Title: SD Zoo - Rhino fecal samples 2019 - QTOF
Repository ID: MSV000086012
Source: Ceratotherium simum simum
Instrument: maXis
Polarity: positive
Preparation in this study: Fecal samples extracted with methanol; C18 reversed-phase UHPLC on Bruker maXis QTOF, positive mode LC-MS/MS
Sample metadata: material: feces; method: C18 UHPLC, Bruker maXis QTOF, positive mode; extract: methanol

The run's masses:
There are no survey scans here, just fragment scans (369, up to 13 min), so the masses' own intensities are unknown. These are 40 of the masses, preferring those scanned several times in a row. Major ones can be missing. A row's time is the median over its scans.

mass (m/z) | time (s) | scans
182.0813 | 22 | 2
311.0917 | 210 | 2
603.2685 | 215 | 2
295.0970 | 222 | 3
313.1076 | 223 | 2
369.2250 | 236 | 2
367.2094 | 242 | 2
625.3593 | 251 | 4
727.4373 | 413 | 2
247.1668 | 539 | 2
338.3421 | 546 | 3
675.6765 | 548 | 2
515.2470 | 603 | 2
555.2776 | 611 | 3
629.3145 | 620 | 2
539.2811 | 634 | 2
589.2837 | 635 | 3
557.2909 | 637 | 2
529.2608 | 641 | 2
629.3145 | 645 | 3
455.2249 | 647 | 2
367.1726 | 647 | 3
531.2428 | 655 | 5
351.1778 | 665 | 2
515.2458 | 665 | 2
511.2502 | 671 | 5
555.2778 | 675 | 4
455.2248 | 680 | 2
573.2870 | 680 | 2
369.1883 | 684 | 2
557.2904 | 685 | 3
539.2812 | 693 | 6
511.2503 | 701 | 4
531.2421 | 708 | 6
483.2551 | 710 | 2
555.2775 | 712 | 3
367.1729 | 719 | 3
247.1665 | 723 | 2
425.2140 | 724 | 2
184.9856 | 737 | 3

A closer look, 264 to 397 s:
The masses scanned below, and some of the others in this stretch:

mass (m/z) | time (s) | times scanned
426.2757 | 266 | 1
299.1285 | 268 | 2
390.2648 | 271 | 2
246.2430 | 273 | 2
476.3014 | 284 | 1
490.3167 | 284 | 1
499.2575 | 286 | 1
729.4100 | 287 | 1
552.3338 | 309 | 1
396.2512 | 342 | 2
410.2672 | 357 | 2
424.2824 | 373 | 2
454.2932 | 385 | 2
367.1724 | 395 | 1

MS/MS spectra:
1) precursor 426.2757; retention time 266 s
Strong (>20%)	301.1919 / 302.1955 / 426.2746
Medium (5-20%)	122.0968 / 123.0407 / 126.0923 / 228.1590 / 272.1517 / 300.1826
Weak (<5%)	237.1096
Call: Tentative composition C25H36N3O3+.
Assigned peaks:
122.0968 C8H12N+
126.0923 C7H12NO+
228.1590 C12H22NO3+ (loss of C13H14N2)
272.1517 C16H20N2O2+•
300.1826 C18H24N2O2+•
301.1919 C18H25N2O2+ (loss of C7H11NO)
426.2746 C25H36N3O3+ (precursor)

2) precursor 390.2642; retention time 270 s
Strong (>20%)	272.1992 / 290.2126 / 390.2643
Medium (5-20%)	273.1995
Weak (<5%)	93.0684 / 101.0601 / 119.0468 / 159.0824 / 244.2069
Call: Ion C23H36NO4+, likely [M+H]+ of C23H35NO4; structure open.
Assigned peaks:
101.0601 C5H9O2+
244.2069 C17H26N+ (loss of C6H10O4)
290.2126 C18H28NO2+ (loss of C5H8O2)
390.2643 C23H36NO4+ (precursor)

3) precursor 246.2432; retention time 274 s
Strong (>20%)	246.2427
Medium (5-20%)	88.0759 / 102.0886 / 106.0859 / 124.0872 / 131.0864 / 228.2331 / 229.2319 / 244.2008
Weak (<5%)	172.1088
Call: Composition C14H32NO2+; not identified further. This scan alone may not settle the call.

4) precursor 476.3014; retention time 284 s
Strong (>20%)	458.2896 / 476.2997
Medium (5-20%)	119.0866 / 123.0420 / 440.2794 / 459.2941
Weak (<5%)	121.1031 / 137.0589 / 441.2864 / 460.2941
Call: Composition C27H42NO6+; not identified further. This scan alone may not settle the call.
Assigned peaks:
119.0866 C9H11+
440.2794 C27H38NO4+ (loss of 2 H2O)
458.2896 C27H40NO5+ (loss of H2O)
476.2997 C27H42NO6+ (precursor)

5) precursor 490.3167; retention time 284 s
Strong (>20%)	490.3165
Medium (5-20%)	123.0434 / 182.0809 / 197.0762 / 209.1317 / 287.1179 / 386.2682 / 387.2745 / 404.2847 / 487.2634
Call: Tentative composition C28H44NO6+. This scan alone may not settle the call.
Assigned peaks:
182.0809 C9H12NO3+
209.1317 C16H17+
287.1179 C16H17NO4+•
386.2682 C24H36NO3+ (loss of C4H8O3)
490.3165 C28H44NO6+ (precursor)

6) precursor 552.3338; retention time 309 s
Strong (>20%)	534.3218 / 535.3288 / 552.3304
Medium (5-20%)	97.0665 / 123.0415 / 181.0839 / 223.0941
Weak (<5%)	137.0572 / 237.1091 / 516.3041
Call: Tentative composition C31H47NNaO6+. This scan alone may not settle the call.
Assigned peaks:
223.0941 C10H16NaO4+
534.3218 C31H45NNaO5+ (loss of H2O)
535.3288 C31H46NNaO5+•
552.3304 C31H47NNaO6+ (precursor)

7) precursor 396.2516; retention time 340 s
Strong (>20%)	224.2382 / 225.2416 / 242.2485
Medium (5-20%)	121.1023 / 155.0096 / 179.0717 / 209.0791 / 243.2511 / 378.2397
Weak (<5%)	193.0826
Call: Ion C18H39NO6P+, likely [M+H]+ of C18H38NO6P; structure open.
Assigned peaks:
121.1023 C9H13+
224.2382 C15H30N+ (loss of C3H9O6P)
242.2485 C15H32NO+ (loss of C3H7O5P)
378.2397 C18H37NO5P+ (loss of H2O)

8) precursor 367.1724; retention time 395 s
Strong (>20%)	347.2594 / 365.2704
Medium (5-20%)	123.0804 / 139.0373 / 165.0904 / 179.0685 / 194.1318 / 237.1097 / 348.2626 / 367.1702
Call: Tentative composition C17H28NaO7+. The call may need more than this one scan. Some main peaks are unassigned, so the spectrum may be mixed.

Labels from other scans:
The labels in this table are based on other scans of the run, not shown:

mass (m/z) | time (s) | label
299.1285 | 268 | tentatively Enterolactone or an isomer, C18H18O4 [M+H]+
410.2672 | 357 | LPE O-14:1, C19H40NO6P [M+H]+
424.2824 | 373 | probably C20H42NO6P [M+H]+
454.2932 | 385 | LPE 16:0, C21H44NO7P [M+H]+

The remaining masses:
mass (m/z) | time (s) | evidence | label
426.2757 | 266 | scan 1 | tentatively C25H36N3O3+
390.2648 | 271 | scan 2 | probably C23H35NO4 [M+H]+
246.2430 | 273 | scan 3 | probably C14H32NO2+
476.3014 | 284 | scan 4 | probably C27H42NO6+
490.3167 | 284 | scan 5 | tentatively C28H44NO6+
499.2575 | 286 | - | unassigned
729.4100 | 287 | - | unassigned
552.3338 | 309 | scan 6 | tentatively C31H47NNaO6+
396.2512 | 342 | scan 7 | probably C18H38NO6P [M+H]+
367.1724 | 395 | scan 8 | tentatively C17H28NaO7+ (the spectrum may be mixed)